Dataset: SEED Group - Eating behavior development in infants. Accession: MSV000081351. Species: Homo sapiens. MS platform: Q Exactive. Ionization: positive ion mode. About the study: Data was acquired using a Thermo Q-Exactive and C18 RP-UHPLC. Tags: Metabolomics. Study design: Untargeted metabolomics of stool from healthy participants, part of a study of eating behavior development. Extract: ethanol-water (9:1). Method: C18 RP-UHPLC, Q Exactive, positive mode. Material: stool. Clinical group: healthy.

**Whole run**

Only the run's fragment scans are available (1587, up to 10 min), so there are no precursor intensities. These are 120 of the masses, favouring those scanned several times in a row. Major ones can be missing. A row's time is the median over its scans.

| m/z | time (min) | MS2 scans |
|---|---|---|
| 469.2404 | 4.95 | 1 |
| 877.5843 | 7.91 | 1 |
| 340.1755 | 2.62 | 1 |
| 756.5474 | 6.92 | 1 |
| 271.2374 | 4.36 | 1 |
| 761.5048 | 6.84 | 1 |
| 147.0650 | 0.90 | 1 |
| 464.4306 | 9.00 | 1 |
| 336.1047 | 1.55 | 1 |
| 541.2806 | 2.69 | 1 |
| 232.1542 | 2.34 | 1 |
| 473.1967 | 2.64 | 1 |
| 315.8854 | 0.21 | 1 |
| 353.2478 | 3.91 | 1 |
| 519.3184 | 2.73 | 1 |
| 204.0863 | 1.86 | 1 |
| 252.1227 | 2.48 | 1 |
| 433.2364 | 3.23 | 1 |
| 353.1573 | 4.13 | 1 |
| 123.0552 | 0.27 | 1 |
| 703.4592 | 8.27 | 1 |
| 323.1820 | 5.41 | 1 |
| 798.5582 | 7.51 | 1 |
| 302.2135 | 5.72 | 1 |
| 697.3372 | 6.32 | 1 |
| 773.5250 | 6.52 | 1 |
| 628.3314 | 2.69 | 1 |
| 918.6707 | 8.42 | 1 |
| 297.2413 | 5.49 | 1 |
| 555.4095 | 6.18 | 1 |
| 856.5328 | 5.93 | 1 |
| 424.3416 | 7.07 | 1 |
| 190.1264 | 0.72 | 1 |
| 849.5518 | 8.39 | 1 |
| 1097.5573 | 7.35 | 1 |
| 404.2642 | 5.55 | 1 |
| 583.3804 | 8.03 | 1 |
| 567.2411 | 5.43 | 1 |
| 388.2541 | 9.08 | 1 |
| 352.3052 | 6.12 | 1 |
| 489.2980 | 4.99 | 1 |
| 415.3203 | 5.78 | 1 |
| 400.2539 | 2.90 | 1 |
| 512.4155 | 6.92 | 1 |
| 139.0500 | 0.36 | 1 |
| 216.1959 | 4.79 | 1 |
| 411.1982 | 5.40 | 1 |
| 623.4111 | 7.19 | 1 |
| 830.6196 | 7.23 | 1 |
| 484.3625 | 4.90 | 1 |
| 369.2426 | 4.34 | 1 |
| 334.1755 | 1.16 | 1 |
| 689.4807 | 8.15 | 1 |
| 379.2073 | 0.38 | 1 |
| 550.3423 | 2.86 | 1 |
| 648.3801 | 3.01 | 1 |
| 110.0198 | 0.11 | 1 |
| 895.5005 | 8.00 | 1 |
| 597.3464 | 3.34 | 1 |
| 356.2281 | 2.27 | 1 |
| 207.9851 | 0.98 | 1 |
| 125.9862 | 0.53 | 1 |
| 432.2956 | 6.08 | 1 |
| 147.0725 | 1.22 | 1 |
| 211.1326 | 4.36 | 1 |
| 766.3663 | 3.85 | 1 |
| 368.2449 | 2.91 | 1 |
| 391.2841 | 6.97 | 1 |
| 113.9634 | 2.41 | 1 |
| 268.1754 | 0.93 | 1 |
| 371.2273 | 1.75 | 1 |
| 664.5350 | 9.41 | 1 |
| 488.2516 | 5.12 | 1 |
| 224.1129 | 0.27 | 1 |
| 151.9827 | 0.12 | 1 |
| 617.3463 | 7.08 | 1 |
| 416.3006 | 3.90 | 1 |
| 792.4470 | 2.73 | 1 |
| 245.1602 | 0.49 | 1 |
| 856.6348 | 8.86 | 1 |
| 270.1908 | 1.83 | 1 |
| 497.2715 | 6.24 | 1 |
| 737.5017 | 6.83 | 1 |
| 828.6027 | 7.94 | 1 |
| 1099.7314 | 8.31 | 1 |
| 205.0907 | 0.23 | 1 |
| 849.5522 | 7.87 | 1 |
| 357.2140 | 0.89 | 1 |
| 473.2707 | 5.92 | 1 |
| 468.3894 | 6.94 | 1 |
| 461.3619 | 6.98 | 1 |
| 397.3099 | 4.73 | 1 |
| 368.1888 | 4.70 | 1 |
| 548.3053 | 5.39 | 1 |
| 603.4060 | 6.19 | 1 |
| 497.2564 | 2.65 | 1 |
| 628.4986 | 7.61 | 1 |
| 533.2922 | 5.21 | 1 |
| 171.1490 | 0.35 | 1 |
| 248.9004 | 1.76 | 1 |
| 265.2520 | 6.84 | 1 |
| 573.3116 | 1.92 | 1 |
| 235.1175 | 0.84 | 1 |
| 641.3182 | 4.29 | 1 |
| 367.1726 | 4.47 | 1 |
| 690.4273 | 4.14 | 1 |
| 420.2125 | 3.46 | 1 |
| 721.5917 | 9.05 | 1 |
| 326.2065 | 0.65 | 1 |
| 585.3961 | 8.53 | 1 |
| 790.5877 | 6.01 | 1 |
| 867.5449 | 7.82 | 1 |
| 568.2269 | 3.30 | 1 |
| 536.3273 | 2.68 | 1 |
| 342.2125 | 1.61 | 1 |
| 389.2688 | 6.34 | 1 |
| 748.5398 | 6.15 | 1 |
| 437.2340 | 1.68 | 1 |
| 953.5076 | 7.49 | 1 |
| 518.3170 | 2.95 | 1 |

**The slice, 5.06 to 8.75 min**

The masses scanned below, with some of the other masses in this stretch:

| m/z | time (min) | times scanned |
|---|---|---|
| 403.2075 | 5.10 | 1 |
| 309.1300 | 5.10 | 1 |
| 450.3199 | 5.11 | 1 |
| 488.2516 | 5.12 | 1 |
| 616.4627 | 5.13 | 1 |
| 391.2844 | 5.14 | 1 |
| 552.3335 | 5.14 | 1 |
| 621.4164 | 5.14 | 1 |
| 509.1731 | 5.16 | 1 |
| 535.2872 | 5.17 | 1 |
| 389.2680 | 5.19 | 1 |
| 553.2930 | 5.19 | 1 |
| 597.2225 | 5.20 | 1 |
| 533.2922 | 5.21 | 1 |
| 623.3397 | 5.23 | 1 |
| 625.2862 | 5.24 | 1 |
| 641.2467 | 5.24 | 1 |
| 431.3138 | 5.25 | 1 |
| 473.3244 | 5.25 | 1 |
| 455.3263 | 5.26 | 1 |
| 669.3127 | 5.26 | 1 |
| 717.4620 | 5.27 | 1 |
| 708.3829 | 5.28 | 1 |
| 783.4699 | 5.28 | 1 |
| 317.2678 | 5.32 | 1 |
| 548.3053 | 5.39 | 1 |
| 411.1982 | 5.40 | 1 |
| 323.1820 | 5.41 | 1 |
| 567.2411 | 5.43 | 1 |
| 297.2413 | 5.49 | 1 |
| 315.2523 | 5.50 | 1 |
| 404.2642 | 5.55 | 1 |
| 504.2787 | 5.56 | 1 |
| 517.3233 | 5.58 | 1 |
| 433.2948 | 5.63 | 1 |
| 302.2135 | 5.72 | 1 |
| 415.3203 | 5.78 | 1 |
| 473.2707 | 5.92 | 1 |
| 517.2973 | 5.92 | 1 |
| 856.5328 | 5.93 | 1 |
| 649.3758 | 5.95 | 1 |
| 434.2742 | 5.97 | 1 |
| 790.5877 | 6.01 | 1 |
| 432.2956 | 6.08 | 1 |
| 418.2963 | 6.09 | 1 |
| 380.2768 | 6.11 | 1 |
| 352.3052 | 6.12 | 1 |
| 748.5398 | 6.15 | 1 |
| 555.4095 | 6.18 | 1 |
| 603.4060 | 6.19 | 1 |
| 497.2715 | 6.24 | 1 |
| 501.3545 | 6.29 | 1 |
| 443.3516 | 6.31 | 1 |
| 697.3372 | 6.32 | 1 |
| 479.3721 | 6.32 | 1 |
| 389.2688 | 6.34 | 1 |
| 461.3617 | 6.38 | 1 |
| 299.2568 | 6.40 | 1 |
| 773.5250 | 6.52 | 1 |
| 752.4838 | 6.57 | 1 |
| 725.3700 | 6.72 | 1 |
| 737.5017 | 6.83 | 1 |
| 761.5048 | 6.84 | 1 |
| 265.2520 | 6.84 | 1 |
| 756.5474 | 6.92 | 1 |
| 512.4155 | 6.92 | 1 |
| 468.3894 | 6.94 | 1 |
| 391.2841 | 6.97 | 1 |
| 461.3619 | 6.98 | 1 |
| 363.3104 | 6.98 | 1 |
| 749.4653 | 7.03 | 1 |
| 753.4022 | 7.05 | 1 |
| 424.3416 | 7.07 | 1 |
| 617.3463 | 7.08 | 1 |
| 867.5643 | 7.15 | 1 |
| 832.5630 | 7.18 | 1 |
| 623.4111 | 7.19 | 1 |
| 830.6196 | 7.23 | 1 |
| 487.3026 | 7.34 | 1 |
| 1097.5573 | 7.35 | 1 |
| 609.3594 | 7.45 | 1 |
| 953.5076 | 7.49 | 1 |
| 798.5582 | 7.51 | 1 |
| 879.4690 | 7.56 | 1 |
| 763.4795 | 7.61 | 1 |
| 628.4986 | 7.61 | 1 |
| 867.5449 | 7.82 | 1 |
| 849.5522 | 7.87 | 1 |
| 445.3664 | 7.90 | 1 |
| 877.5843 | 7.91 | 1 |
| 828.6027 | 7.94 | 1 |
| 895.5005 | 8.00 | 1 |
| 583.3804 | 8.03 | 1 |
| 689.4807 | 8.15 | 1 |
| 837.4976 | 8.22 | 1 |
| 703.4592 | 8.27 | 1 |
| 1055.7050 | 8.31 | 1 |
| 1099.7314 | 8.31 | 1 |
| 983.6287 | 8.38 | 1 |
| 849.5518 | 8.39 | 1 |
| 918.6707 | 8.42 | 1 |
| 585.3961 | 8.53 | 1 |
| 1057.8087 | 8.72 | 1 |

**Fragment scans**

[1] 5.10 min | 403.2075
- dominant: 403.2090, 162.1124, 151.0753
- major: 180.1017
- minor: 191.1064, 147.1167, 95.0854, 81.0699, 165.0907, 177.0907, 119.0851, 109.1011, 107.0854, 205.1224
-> C21H32NaO6+; most likely C21H32O6 as [M+Na]+. No structure assigned. This scan alone may not settle the call. Estimated probability 0.76.
Annotated peaks:
  81.0699 C6H9+
  95.0854 C7H11+
  107.0854 C8H11+
  109.1011 C8H13+
  119.0851 C9H11+
  147.1167 C11H15+
  151.0753 C9H11O2+
  165.0907 C10H13O2+
  177.0907 C11H13O2+
  191.1064 C12H15O2+
  205.1224 C13H17O2+
  403.2090 C21H32NaO6+ (precursor)

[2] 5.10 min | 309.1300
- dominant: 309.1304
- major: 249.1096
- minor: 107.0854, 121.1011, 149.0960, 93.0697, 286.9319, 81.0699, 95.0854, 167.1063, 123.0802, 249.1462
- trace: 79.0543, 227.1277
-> C14H22NaO6+; most likely C14H22O6 as [M+Na]+. No structure assigned. Estimated probability 0.72.
Annotated peaks:
  79.0543 C6H7+
  81.0699 C6H9+
  93.0697 C7H9+
  95.0854 C7H11+
  107.0854 C8H11+
  121.1011 C9H13+
  123.0802 C8H11O+
  149.0960 C10H13O+
  167.1063 C10H15O2+
  227.1277 C12H19O4+ loss of C2H3NaO2
  249.1096 C12H18NaO4+ loss of C2H4O2
  309.1304 C14H22NaO6+ (precursor)

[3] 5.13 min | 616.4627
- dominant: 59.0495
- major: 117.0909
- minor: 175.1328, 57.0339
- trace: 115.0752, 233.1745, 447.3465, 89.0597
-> [M+NH4]+ of C30H62O11, probably PPG (10), CC(O)COC(C)COC(C)COC(C)COC(C)COC(C)COC(C)COC(C)COC(C)COC(C)CO. Estimated probability 0.81. Likely class: Organooxygen compounds.
Annotated peaks:
  57.0339 C3H5O+
  59.0495 C3H7O+
  115.0752 C6H11O2+
  117.0909 C6H13O2+
  175.1328 C9H19O3+
Chance of each structure for C30H62O11 [M+NH4]+:
  PPG (10), CC(O)COC(C)COC(C)COC(C)COC(C)COC(C)COC(C)COC(C)COC(C)COC(C)CO: 0.81
  CC(O)COC(C)COC(C)COC(C)COC(C)COCC(C)OCC(C)OCC(C)OCC(C)OCC(C)O: 0.06
  none of these: 0.13

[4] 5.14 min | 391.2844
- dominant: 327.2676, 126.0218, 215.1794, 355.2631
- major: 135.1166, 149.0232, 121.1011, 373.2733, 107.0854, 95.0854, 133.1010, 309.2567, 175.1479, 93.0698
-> C24H39O4+; most likely C24H38O4 as [M+H]+. No structure assigned. Estimated probability 0.78. Likely class: Steroids and steroid derivatives.
Annotated peaks:
  93.0698 C7H9+
  95.0854 C7H11+
  107.0854 C8H11+
  121.1011 C9H13+
  135.1166 C10H15+
  149.0232 C8H5O3+
  175.1479 C13H19+
  215.1794 C16H23+
  309.2567 C23H33+
  327.2676 C23H35O+ loss of CH2O2 + H2O
  355.2631 C24H35O2+ loss of 2 H2O
  373.2733 C24H37O3+ loss of H2O

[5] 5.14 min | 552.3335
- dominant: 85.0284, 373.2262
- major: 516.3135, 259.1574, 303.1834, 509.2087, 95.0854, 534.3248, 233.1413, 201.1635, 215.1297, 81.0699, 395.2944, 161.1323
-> Ion formula probably C30H50NO6S+. Estimated probability 0.81.
Annotated peaks:
  81.0699 C6H9+
  85.0284 C4H5O2+
  95.0854 C7H11+
  161.1323 C12H17+
  201.1635 C15H21+
  215.1297 C14H17NO+•
  233.1413 C14H19NO2+•
  259.1574 C16H21NO2+•
  303.1834 C18H25NO3+•
  395.2944 C27H39O2+
  516.3135 C30H46NO4S+ loss of 2 H2O
  534.3248 C30H48NO5S+ loss of H2O

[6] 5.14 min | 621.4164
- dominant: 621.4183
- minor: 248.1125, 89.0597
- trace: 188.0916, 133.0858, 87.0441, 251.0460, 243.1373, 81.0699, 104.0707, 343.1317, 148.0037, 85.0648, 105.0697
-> Elutes with scan 3, and the two masses fit one molecule, C30H62O11, as [M+NH4]+ there and [M+Na]+ here. So this ion is probably C30H62NaO11+.

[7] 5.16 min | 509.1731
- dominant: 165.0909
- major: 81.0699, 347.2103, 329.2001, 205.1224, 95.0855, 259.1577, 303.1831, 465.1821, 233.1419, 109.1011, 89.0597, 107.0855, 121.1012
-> Candidate ion formulas, none certain: C27H29N2O6S+, score 0.15. Mass differences fit CO2 to 465.1821. By mass alone: 121.1012 C9H13+, 109.1011 C8H13+, 107.0855 C8H11+, 95.0855 C7H11+, 89.0597 C4H9O2+, 81.0699 C6H9+. Commonly read as 89.0597 (polyethylene glycol unit), though other structures fit.

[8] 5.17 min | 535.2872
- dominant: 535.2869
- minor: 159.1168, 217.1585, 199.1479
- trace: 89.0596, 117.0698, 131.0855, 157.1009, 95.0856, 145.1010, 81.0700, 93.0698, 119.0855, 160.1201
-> By mass alone: 159.1168 C12H15+, 157.1009 C12H13+, 145.1010 C11H13+, 131.0855 C10H11+, 119.0855 C9H11+, 117.0698 C9H9+, 95.0856 C7H11+, 93.0698 C7H9+, 89.0596 C4H9O2+, 81.0700 C6H9+. Commonly read as 89.0596 (polyethylene glycol unit), though other structures fit.

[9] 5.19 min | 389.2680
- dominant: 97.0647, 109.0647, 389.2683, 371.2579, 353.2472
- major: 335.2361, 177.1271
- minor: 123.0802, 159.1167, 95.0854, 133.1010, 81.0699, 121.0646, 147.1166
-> Tentatively 12beta-Hydroxy-3-oxochol-4-en-24-oic Acid, CC(CCC(=O)O)C1CCC2C3CCC4=CC(=O)CCC4(C)C3CC(O)C12C or a related isomer (C24H36O4, [M+H]+). Estimated probability 0.51. Likely class: Steroids and steroid derivatives.
Annotated peaks:
  81.0699 C6H9+
  95.0854 C7H11+
  97.0647 C6H9O+
  109.0647 C7H9O+
  121.0646 C8H9O+
  123.0802 C8H11O+
  147.1166 C11H15+
  159.1167 C12H15+
  177.1271 C12H17O+
  335.2361 C24H31O+ loss of 3 H2O
  353.2472 C24H33O2+ loss of 2 H2O
  371.2579 C24H35O3+ loss of H2O
  389.2683 C24H37O4+ (precursor)
Chance of each structure for C24H36O4 [M+H]+:
  12beta-Hydroxy-3-oxochol-4-en-24-oic Acid, CC(CCC(=O)O)C1CCC2C3CCC4=CC(=O)CCC4(C)C3CC(O)C12C: 0.34
  7alpha-hydroxy-3-oxochol-4-en-24-oate, CC(CCC(=O)O)C1CCC2C3C(O)CC4=CC(=O)CCC4(C)C3CCC12C: 0.09
  CC(CCC(=O)O)C1CCC2C3CCC4=CC(=O)CCC4(C)C3(O)CCC12C: 0.06
  6beta-Hydroxy-3-oxochol-4-en-24-oic Acid, CC(CCC(=O)O)C1CCC2C3CC(O)C4=CC(=O)CCC4(C)C3CCC12C: 0.06
  none of these: 0.45

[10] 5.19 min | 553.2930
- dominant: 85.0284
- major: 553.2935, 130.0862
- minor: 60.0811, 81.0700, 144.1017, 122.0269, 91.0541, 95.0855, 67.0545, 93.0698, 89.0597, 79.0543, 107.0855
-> Candidate ion formulas, none certain: C28H45N2O7S+, score 0.23. By mass alone: 130.0862 C6H12NO2+, 107.0855 C8H11+, 95.0855 C7H11+, 93.0698 C7H9+, 91.0541 C7H7+, 89.0597 C4H9O2+, 85.0284 C4H5O2+, 81.0700 C6H9+, 79.0543 C6H7+, 67.0545 C5H7+, 60.0811 C3H10N+. Commonly read as 85.0284 (the acylcarnitine marker), though other structures fit.

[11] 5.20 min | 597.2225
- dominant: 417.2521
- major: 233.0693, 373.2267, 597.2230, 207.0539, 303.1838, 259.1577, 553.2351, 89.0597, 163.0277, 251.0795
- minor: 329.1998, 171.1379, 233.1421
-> Mass differences fit CO2 to 553.2351. By mass alone: 171.1379 C10H19O2+, 89.0597 C4H9O2+. Commonly read as 89.0597 (polyethylene glycol unit), though other structures fit.

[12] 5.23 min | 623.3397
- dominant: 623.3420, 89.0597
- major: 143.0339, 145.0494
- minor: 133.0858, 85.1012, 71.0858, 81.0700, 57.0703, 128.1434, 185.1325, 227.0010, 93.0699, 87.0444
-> By mass alone: 128.1434 C8H18N+, 93.0699 C7H9+, 89.0597 C4H9O2+, 87.0444 C4H7O2+, 85.1012 C6H13+, 81.0700 C6H9+, 71.0858 C5H11+, 57.0703 C4H9+. Commonly read as 89.0597 (polyethylene glycol unit), though other structures fit.

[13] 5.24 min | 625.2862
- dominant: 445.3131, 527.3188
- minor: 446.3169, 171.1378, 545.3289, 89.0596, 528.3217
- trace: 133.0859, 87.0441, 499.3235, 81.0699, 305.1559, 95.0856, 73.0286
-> C26H50NaO13S+; most likely C26H50O13S as [M+Na]+. No structure assigned. This ion alone may not settle the call. Estimated probability 0.89.
Annotated peaks:
  89.0596 C4H9O2+
  171.1378 C10H19O2+
  445.3131 C22H46NaO7+
  527.3188 C26H48NaO9+ loss of H2O4S
  545.3289 C26H50NaO10+ loss of SO3

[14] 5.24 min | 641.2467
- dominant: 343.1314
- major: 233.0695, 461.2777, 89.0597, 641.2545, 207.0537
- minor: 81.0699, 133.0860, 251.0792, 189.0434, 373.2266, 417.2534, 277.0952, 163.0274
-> Level 4: C34H35F3N2O7 | [M+H]+.
Annotated peaks:
  81.0699 C6H9+
  251.0792 C13H10F3N2+
  277.0952 C15H12F3N2+
  461.2777 C30H35F2N2+

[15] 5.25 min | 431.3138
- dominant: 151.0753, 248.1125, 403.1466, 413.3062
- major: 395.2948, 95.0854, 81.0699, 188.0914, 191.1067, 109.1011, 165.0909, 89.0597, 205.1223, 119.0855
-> Ion formula probably C27H43O4+. Estimated probability 0.80.
Annotated peaks:
  81.0699 C6H9+
  95.0854 C7H11+
  109.1011 C8H13+
  119.0855 C9H11+
  151.0753 C9H11O2+
  165.0909 C10H13O2+
  191.1067 C12H15O2+
  205.1223 C13H17O2+
  395.2948 C27H39O2+ loss of 2 H2O
  413.3062 C27H41O3+ loss of H2O

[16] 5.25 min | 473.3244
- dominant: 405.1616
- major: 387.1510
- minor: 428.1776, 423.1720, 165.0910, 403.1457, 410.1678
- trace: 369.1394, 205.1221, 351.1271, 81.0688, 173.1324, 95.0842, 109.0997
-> Ion formula probably C29H45O5+. This scan alone may not settle the call. Much of the strong signal is not assigned to this ion.

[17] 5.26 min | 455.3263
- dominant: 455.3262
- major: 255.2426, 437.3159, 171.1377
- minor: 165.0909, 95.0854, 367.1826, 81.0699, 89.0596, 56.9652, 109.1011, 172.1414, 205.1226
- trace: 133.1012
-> Ion formula probably C28H43N2O3+. Estimated probability 0.84.
Annotated peaks:
  81.0699 C6H9+
  95.0854 C7H11+
  109.1011 C8H13+
  165.0909 C10H13O2+
  171.1377 C10H19O2+
  205.1226 C13H17O2+
  255.2426 C15H31N2O+
  437.3159 C28H41N2O2+ loss of H2O
  455.3262 C28H43N2O3+ (precursor)

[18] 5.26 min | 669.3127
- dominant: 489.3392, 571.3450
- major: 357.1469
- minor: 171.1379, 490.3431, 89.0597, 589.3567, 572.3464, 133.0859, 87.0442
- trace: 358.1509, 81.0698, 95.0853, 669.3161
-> Ion formula probably C28H54NaO14S+. Estimated probability 0.51.
Annotated peaks:
  87.0442 C4H7O2+
  89.0597 C4H9O2+
  171.1379 C10H19O2+
  489.3392 C24H50NaO8+
  571.3450 C28H52NaO10+ loss of H2O4S
  589.3567 C28H54NaO11+ loss of SO3
  669.3161 C28H54NaO14S+ (precursor)

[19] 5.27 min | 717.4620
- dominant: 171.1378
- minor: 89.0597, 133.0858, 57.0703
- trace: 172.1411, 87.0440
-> [M+H]+ of C34H68O15, probably CCCCCCCC(=O)OCCOCCOCCOCCOCCOCCOCCOCCOCCOCCOCCOCCOCCO. Estimated probability 0.74. Likely class: Fatty Acyls.
Annotated peaks:
  57.0703 C4H9+ (piece *CCCC)
  89.0597 C4H9O2+ (piece *CCOCCO)
  171.1378 C10H19O2+ (piece *CCOC(=O)CCCCCCC)
Chance of each structure for C34H68O15 [M+H]+:
  CCCCCCCC(=O)OCCOCCOCCOCCOCCOCCOCCOCCOCCOCCOCCOCCOCCO: 0.74
  none of these: 0.26

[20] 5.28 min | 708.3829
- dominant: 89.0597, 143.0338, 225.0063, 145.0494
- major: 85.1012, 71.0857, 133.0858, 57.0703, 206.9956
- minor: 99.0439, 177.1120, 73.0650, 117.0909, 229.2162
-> By mass alone: 117.0909 C6H13O2+, 99.0439 C5H7O2+, 89.0597 C4H9O2+, 85.1012 C6H13+, 73.0650 C4H9O+, 71.0857 C5H11+, 57.0703 C4H9+. Commonly read as 89.0597 (polyethylene glycol unit), though other structures fit.

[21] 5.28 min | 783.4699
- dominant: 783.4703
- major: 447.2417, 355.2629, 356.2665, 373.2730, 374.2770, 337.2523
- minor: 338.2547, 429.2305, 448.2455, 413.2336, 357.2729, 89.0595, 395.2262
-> Tentatively CCCCCCCC(=O)OCCOCCOCCOCCOCCOCCOCCOCCOCCOCCOCCOCCOCCOCCO (C36H72O16, [M+Na]+). This ion alone may not settle the call. Estimated probability 0.52.
Annotated peaks:
  89.0595 C4H9O2+
  337.2523 C24H33O+
  355.2629 C24H35O2+
  395.2262 C18H35O9+
  413.2336 C25H33O5+
  447.2417 C18H39O12+
  783.4703 C36H72NaO16+ (precursor)

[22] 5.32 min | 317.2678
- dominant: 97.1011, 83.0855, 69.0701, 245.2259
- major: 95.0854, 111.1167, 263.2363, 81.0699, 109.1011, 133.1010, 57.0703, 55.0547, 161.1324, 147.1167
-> C18H37O4+; most likely C18H36O4 as [M+H]+. No structure assigned. Estimated probability 0.98. Likely class: Fatty Acyls.
Annotated peaks:
  55.0547 C4H7+
  57.0703 C4H9+
  69.0701 C5H9+
  81.0699 C6H9+
  83.0855 C6H11+
  95.0854 C7H11+
  97.1011 C7H13+
  109.1011 C8H13+
  111.1167 C8H15+
  147.1167 C11H15+
  161.1324 C12H17+
  245.2259 C18H29+
  263.2363 C18H31O+ loss of 3 H2O

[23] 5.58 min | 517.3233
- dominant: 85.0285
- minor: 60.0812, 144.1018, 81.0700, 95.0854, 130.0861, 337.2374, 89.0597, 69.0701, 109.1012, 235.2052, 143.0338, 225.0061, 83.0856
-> Candidate ion formulas, none certain: C24H45N4O8+, score 0.10. By mass alone: 144.1018 C7H14NO2+, 130.0861 C6H12NO2+, 109.1012 C8H13+, 95.0854 C7H11+, 89.0597 C4H9O2+, 85.0285 C4H5O2+, 83.0856 C6H11+, 81.0700 C6H9+, 69.0701 C5H9+, 60.0812 C3H10N+. Commonly read as 85.0285 (the acylcarnitine marker), though other structures fit.

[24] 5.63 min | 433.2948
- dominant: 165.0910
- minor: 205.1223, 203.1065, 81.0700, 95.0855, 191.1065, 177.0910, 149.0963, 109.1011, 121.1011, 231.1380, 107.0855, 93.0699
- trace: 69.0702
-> Composition C26H41O5+; not identified further. Estimated probability 0.99.
Annotated peaks:
  69.0702 C5H9+
  81.0700 C6H9+
  93.0699 C7H9+
  95.0855 C7H11+
  107.0855 C8H11+
  109.1011 C8H13+
  121.1011 C9H13+
  149.0963 C10H13O+
  165.0910 C10H13O2+
  177.0910 C11H13O2+
  191.1065 C12H15O2+
  203.1065 C13H15O2+
  205.1223 C13H17O2+
  231.1380 C15H19O2+

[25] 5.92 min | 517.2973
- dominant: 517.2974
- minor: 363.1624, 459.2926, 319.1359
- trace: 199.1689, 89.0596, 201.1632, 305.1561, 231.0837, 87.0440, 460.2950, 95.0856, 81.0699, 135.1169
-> C24H46NaO10+; most likely C24H46O10 as [M+Na]+. No structure assigned. Estimated probability 0.94. Likely class: Carboxylic acids and derivatives.
Annotated peaks:
  81.0699 C6H9+
  87.0440 C4H7O2+
  89.0596 C4H9O2+
  95.0856 C7H11+
  135.1169 C10H15+
  199.1689 C12H23O2+
  201.1632 C15H21+
  231.0837 C8H16NaO6+
  305.1561 C12H26NaO7+
  319.1359 C12H24NaO8+
  363.1624 C14H28NaO9+
  517.2974 C24H46NaO10+ (precursor)
Chance of each structure for C24H46O10 [M+Na]+:
  CCCCCCCCCC(=O)OCCOCCOCCOCCOCCOCCOCC(=O)O: 0.45
  none of these: 0.55

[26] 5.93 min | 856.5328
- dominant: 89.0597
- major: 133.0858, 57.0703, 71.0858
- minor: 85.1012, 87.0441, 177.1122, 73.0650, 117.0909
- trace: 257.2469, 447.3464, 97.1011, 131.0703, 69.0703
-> Tentatively CCCCCCCCCCCCOCCOCCOCCOCCOCCOCCOCCOCCOCCOCCOCCOCCOCCOS(=O)(=O)O or a related isomer (C38H78O17S, [M+NH4]+). Estimated probability 0.50.
Annotated peaks:
  57.0703 C4H9+
  71.0858 C5H11+
  73.0650 C4H9O+
  85.1012 C6H13+
  87.0441 C4H7O2+
  89.0597 C4H9O2+
  117.0909 C6H13O2+
  177.1122 C8H17O4+

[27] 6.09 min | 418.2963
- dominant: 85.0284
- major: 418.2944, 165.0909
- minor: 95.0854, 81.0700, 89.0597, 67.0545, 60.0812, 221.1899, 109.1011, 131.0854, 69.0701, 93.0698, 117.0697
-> acylcarnitine; CAR 18:5; C25H39NO4; [M+H]+.
Annotated peaks:
  60.0812 C3H10N+
  67.0545 C5H7+
  69.0701 C5H9+
  81.0700 C6H9+
  85.0284 C4H5O2+
  93.0698 C7H9+
  95.0854 C7H11+
  109.1011 C8H13+
  117.0697 C9H9+
  131.0854 C10H11+
  165.0909 C10H13O2+
  221.1899 C15H25O+
  418.2944 C25H40NO4+ (precursor)

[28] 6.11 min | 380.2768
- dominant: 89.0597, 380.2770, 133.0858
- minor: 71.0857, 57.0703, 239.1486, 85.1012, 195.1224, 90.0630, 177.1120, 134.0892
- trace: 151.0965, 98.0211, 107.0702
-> Ion formula probably C20H39NNaO4+. Estimated probability 0.79.
Annotated peaks:
  57.0703 C4H9+
  71.0857 C5H11+
  85.1012 C6H13+
  151.0965 C6H15O4+
  380.2770 C20H39NNaO4+ (precursor)
Chance of each structure for C20H39NO4 [M+Na]+:
  3-hydroxytetradecanoyl leucine, CCCCCCCCCCCC(O)CC(=O)NC(CC(C)C)C(=O)O: 0.10
  none of these: 0.90

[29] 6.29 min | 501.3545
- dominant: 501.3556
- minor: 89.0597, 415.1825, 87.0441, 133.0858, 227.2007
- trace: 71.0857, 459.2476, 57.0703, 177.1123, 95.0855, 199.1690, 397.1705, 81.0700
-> C29H50NaO5+; most likely C29H50O5 as [M+Na]+. No structure assigned. Estimated probability 0.91. Likely class: Prenol lipids. This ion alone may not settle the call.
Annotated peaks:
  57.0703 C4H9+
  71.0857 C5H11+
  81.0700 C6H9+
  87.0441 C4H7O2+
  95.0855 C7H11+
  199.1690 C12H23O2+
  227.2007 C14H27O2+
  501.3556 C29H50NaO5+ (precursor)

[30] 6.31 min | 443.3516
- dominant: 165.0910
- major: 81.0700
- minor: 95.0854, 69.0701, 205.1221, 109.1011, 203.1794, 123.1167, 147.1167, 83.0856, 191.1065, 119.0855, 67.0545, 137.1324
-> Elutes with scan 29, and the two masses fit one molecule, C29H50O5, as [M+Na]+ there and [M+H-2H2O]+ here. So this ion is probably C29H47O3+.
Annotated peaks:
  67.0545 C5H7+
  69.0701 C5H9+
  81.0700 C6H9+
  83.0856 C6H11+
  95.0854 C7H11+
  109.1011 C8H13+
  119.0855 C9H11+
  123.1167 C9H15+
  147.1167 C11H15+
  165.0910 C10H13O2+
  191.1065 C12H15O2+
  205.1221 C13H17O2+

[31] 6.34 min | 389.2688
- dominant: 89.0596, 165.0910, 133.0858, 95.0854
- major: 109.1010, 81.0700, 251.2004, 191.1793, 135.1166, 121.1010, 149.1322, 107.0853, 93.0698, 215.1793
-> Ion formula probably C24H37O4+. Possibly formed in the source. Estimated probability 0.56.
Annotated peaks:
  81.0700 C6H9+
  93.0698 C7H9+
  95.0854 C7H11+
  107.0853 C8H11+
  109.1010 C8H13+
  121.1010 C9H13+
  135.1166 C10H15+
  149.1322 C11H17+
  165.0910 C10H13O2+
  191.1793 C14H23+
  215.1793 C16H23+
  251.2004 C16H27O2+

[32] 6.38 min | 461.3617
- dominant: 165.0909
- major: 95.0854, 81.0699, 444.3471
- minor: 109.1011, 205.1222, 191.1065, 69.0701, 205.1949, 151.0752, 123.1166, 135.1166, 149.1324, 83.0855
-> Tentatively 13'-carboxy-alpha-tocopherol, Cc1c(C)c2c(c(C)c1O)CCC(C)(CCCC(C)CCCC(C)CCCC(C)C(=O)O)O2 or a related isomer (C29H48O4, [M+H]+). Estimated probability 0.51. Likely class: Prenol lipids.
Annotated peaks:
  69.0701 C5H9+
  81.0699 C6H9+
  83.0855 C6H11+
  95.0854 C7H11+
  109.1011 C8H13+
  123.1166 C9H15+
  135.1166 C10H15+
  149.1324 C11H17+
  151.0752 C9H11O2+
  165.0909 C10H13O2+
  191.1065 C12H15O2+
  205.1222 C13H17O2+
  205.1949 C15H25+
Chance of each structure for C29H48O4 [M+H]+:
  13'-carboxy-alpha-tocopherol, Cc1c(C)c2c(c(C)c1O)CCC(C)(CCCC(C)CCCC(C)CCCC(C)C(=O)O)O2: 0.32
  none of these: 0.68

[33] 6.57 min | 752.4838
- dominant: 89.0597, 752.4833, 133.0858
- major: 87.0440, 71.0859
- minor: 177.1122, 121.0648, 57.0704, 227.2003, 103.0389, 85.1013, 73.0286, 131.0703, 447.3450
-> Tentatively CCCCCCCCCCCCCCOCCOCCOCCOCCOCCOCCOCCOCCOCCOCCOS(=O)(=O)O or a related isomer (C34H70O14S, [M+NH4]+). Estimated probability 0.50.
Annotated peaks:
  57.0704 C4H9+
  71.0859 C5H11+
  73.0286 C3H5O2+
  85.1013 C6H13+
  87.0440 C4H7O2+
  89.0597 C4H9O2+
  103.0389 C4H7O3+
  121.0648 C8H9O+
  131.0703 C6H11O3+
  177.1122 C8H17O4+
  227.2003 C14H27O2+
  752.4833 C34H74NO14S+ (precursor)
Chance of each structure for C34H70O14S [M+NH4]+:
  CCCCCCCCCCCCCCOCCOCCOCCOCCOCCOCCOCCOCCOCCOCCOS(=O)(=O)O: 0.36
  none of these: 0.64

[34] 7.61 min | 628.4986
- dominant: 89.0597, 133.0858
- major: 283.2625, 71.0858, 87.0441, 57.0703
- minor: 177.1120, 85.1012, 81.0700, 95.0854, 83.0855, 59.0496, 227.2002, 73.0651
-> C32H70NO10+; most likely C32H66O10 as [M+NH4]+. No structure assigned. Estimated probability 0.93. Likely class: Organooxygen compounds.
Annotated peaks:
  57.0703 C4H9+
  59.0496 C3H7O+
  71.0858 C5H11+
  73.0651 C4H9O+
  81.0700 C6H9+
  83.0855 C6H11+
  85.1012 C6H13+
  87.0441 C4H7O2+
  89.0597 C4H9O2+
  95.0854 C7H11+
  177.1120 C8H17O4+
  227.2002 C14H27O2+
  283.2625 C18H35O2+
Chance of each structure for C32H66O10 [M+NH4]+:
  CCCCCCCCCCCCCCOCCOCCOCCOCCOCCOCCOCCOCCOCCO: 0.50
  none of these: 0.50

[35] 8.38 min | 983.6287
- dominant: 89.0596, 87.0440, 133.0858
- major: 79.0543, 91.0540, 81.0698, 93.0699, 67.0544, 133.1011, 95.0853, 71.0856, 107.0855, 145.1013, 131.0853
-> By mass alone: 145.1013 C11H13+, 131.0853 C10H11+, 107.0855 C8H11+, 95.0853 C7H11+, 93.0699 C7H9+, 91.0540 C7H7+, 89.0596 C4H9O2+, 87.0440 C4H7O2+, 81.0698 C6H9+, 79.0543 C6H7+, 71.0856 C5H11+, 67.0544 C5H7+. Commonly read as 91.0540 (benzyl or tropylium), 89.0596 (polyethylene glycol unit), though other structures fit.

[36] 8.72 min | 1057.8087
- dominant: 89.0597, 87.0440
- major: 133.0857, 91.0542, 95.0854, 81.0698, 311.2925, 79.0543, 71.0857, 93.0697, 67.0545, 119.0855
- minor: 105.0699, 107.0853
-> By mass alone: 119.0855 C9H11+, 107.0853 C8H11+, 105.0699 C8H9+, 95.0854 C7H11+, 93.0697 C7H9+, 91.0542 C7H7+, 89.0597 C4H9O2+, 87.0440 C4H7O2+, 81.0698 C6H9+, 79.0543 C6H7+, 71.0857 C5H11+, 67.0545 C5H7+. Commonly read as 91.0542 (benzyl or tropylium), 89.0597 (polyethylene glycol unit), though other structures fit.

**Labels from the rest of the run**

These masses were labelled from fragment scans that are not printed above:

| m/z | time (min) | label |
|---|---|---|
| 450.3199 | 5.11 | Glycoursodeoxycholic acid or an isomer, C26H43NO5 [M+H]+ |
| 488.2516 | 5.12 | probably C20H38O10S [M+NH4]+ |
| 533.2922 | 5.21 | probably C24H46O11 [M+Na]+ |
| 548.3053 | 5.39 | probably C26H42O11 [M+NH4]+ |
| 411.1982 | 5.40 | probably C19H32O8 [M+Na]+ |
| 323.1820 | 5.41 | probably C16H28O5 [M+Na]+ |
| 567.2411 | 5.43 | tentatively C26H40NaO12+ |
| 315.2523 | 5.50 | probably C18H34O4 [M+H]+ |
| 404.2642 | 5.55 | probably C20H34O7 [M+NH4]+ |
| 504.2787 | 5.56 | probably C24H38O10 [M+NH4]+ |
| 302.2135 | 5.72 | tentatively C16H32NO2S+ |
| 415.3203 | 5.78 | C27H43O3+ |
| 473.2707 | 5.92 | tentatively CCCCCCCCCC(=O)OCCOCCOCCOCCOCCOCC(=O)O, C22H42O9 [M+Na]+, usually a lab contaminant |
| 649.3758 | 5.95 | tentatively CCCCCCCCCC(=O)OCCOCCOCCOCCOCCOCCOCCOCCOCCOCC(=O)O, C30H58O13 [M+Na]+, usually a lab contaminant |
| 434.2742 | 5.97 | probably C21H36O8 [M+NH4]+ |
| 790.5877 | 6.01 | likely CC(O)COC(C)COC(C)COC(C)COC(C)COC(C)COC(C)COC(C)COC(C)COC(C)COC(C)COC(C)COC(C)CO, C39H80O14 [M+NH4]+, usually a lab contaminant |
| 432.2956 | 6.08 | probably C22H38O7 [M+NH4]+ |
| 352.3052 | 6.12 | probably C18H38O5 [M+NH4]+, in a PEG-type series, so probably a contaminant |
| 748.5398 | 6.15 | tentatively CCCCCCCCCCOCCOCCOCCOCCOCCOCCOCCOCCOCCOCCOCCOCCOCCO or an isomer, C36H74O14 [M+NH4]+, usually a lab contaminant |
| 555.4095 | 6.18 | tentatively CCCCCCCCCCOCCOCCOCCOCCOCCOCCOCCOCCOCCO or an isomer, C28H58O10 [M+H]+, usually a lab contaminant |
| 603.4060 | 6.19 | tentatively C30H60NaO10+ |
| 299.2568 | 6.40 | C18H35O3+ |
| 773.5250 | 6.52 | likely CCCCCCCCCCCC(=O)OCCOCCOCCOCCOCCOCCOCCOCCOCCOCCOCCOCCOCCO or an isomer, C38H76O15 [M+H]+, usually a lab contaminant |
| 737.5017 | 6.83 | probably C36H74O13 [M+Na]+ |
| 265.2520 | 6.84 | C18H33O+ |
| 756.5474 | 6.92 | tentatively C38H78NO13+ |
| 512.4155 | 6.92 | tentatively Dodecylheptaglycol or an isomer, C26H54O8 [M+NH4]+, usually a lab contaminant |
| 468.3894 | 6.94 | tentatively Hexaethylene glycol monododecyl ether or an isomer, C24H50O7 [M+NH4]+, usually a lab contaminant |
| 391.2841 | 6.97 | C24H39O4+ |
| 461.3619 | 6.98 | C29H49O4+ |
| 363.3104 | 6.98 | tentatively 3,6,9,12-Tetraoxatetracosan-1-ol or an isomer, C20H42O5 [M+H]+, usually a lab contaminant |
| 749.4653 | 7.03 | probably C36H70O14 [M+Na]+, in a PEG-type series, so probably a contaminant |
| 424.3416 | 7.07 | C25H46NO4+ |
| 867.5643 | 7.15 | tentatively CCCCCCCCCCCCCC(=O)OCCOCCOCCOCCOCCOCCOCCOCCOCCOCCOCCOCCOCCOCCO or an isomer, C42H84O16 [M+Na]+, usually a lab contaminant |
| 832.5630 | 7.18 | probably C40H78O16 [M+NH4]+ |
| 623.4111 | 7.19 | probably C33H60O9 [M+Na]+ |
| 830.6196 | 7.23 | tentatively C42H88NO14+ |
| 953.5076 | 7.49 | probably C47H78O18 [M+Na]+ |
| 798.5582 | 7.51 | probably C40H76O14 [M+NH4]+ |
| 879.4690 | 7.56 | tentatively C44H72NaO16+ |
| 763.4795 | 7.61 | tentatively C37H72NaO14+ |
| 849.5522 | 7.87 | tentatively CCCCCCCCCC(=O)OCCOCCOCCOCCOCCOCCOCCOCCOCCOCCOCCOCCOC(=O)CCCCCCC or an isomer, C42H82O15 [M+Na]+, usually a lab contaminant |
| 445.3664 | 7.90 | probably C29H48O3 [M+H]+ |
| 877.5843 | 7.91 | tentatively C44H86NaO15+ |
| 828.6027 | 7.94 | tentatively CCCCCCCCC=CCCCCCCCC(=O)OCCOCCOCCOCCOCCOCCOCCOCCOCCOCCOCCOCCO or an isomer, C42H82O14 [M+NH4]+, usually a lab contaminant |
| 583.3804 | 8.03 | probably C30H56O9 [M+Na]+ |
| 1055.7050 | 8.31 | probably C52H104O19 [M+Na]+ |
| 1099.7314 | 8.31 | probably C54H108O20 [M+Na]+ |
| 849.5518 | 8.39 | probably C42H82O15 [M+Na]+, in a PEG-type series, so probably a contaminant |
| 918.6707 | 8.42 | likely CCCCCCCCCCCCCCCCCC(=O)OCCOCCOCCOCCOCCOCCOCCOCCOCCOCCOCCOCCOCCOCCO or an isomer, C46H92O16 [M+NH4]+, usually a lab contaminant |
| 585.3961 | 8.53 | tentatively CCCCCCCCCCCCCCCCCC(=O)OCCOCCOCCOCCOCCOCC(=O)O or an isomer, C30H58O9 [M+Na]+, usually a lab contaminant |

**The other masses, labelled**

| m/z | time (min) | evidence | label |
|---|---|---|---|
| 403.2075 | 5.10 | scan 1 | probably C21H32O6 [M+Na]+ |
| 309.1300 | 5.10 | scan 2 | probably C14H22O6 [M+Na]+ |
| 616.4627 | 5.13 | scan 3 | likely PPG (10), C30H62O11 [M+NH4]+, usually a lab contaminant |
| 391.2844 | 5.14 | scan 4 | probably C24H38O4 [M+H]+ |
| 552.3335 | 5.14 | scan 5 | tentatively C30H50NO6S+ |
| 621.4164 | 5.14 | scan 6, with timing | probably [M+Na]+ of the molecule that gives 616.4627 (likely PPG (10)), usually a lab contaminant |
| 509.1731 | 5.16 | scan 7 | no label |
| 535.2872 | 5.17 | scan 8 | no label |
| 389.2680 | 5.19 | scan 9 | tentatively 12beta-Hydroxy-3-oxochol-4-en-24-oic Acid or an isomer, C24H36O4 [M+H]+ |
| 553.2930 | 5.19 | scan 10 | no label |
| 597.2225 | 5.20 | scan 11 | no label |
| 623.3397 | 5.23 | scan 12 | no label |
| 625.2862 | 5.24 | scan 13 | probably C26H50O13S [M+Na]+ |
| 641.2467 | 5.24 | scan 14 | probably C34H35F3N2O7 [M+H]+ |
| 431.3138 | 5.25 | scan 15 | tentatively C27H43O4+ |
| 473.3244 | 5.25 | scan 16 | tentatively C29H45O5+ (the spectrum may be mixed) |
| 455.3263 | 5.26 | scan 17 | tentatively C28H43N2O3+ |
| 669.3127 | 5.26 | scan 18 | tentatively C28H54NaO14S+ |
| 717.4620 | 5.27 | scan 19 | likely CCCCCCCC(=O)OCCOCCOCCOCCOCCOCCOCCOCCOCCOCCOCCOCCOCCO, C34H68O15 [M+H]+, usually a lab contaminant |
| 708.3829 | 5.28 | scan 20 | no label |
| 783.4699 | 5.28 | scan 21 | tentatively CCCCCCCC(=O)OCCOCCOCCOCCOCCOCCOCCOCCOCCOCCOCCOCCOCCOCCO, C36H72O16 [M+Na]+, usually a lab contaminant |
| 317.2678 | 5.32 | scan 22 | probably C18H36O4 [M+H]+ |
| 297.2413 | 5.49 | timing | probably [M+H-H2O]+ of the molecule that gives 315.2523 (C18H34O4) |
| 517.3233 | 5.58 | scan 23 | no label |
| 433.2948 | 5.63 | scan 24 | C26H41O5+ |
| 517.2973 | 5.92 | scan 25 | probably C24H46O10 [M+Na]+ |
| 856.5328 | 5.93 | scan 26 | tentatively CCCCCCCCCCCCOCCOCCOCCOCCOCCOCCOCCOCCOCCOCCOCCOCCOCCOS(=O)(=O)O or an isomer, C38H78O17S [M+NH4]+, usually a lab contaminant |
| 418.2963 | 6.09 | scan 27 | CAR 18:5, C25H39NO4 [M+H]+ |
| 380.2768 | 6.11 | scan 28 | tentatively C20H39NNaO4+ |
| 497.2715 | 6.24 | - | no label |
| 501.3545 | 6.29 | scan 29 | probably C29H50O5 [M+Na]+ |
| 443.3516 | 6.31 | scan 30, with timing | probably [M+H-H2O]+ of the molecule that gives 461.3617 (tentatively 13'-carboxy-alpha-tocopherol or an isomer) |
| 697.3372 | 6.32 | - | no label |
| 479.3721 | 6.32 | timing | probably [M+H]+ of the molecule that gives 501.3545 (C29H50O5) |
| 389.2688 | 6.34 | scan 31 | tentatively C24H37O4+ |
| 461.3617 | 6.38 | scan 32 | tentatively 13'-carboxy-alpha-tocopherol or an isomer, C29H48O4 [M+H]+ |
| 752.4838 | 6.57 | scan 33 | tentatively CCCCCCCCCCCCCCOCCOCCOCCOCCOCCOCCOCCOCCOCCOCCOS(=O)(=O)O or an isomer, C34H70O14S [M+NH4]+, usually a lab contaminant |
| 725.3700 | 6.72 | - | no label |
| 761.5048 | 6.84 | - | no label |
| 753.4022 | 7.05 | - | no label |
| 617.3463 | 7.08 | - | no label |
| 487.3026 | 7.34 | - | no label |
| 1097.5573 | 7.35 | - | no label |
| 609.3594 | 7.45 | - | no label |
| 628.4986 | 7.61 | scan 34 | probably C32H66O10 [M+NH4]+ |
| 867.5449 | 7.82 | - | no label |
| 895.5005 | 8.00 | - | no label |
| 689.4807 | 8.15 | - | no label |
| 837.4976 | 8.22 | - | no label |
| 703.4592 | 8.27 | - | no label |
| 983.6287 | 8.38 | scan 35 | no label |
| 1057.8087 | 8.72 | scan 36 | no label |

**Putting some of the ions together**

- At 5.13 min, 2 masses probably come from one molecule, likely PPG (10) (C30H62O11), usually a lab contaminant: 616.4627 [M+NH4]+ and 621.4164 [M+Na]+.
- At 5.50 min, 2 masses probably come from one molecule, C18H34O4: 315.2523 [M+H]+ and 297.2413 [M+H-H2O]+.
- At 6.29 min, 2 masses probably come from one molecule, C29H50O5: 501.3545 [M+Na]+ and 479.3721 [M+H]+.
- At 6.38 min, 2 masses probably come from one molecule, tentatively 13'-carboxy-alpha-tocopherol or an isomer (C29H48O4): 461.3617 [M+H]+ and 443.3516 [M+H-H2O]+.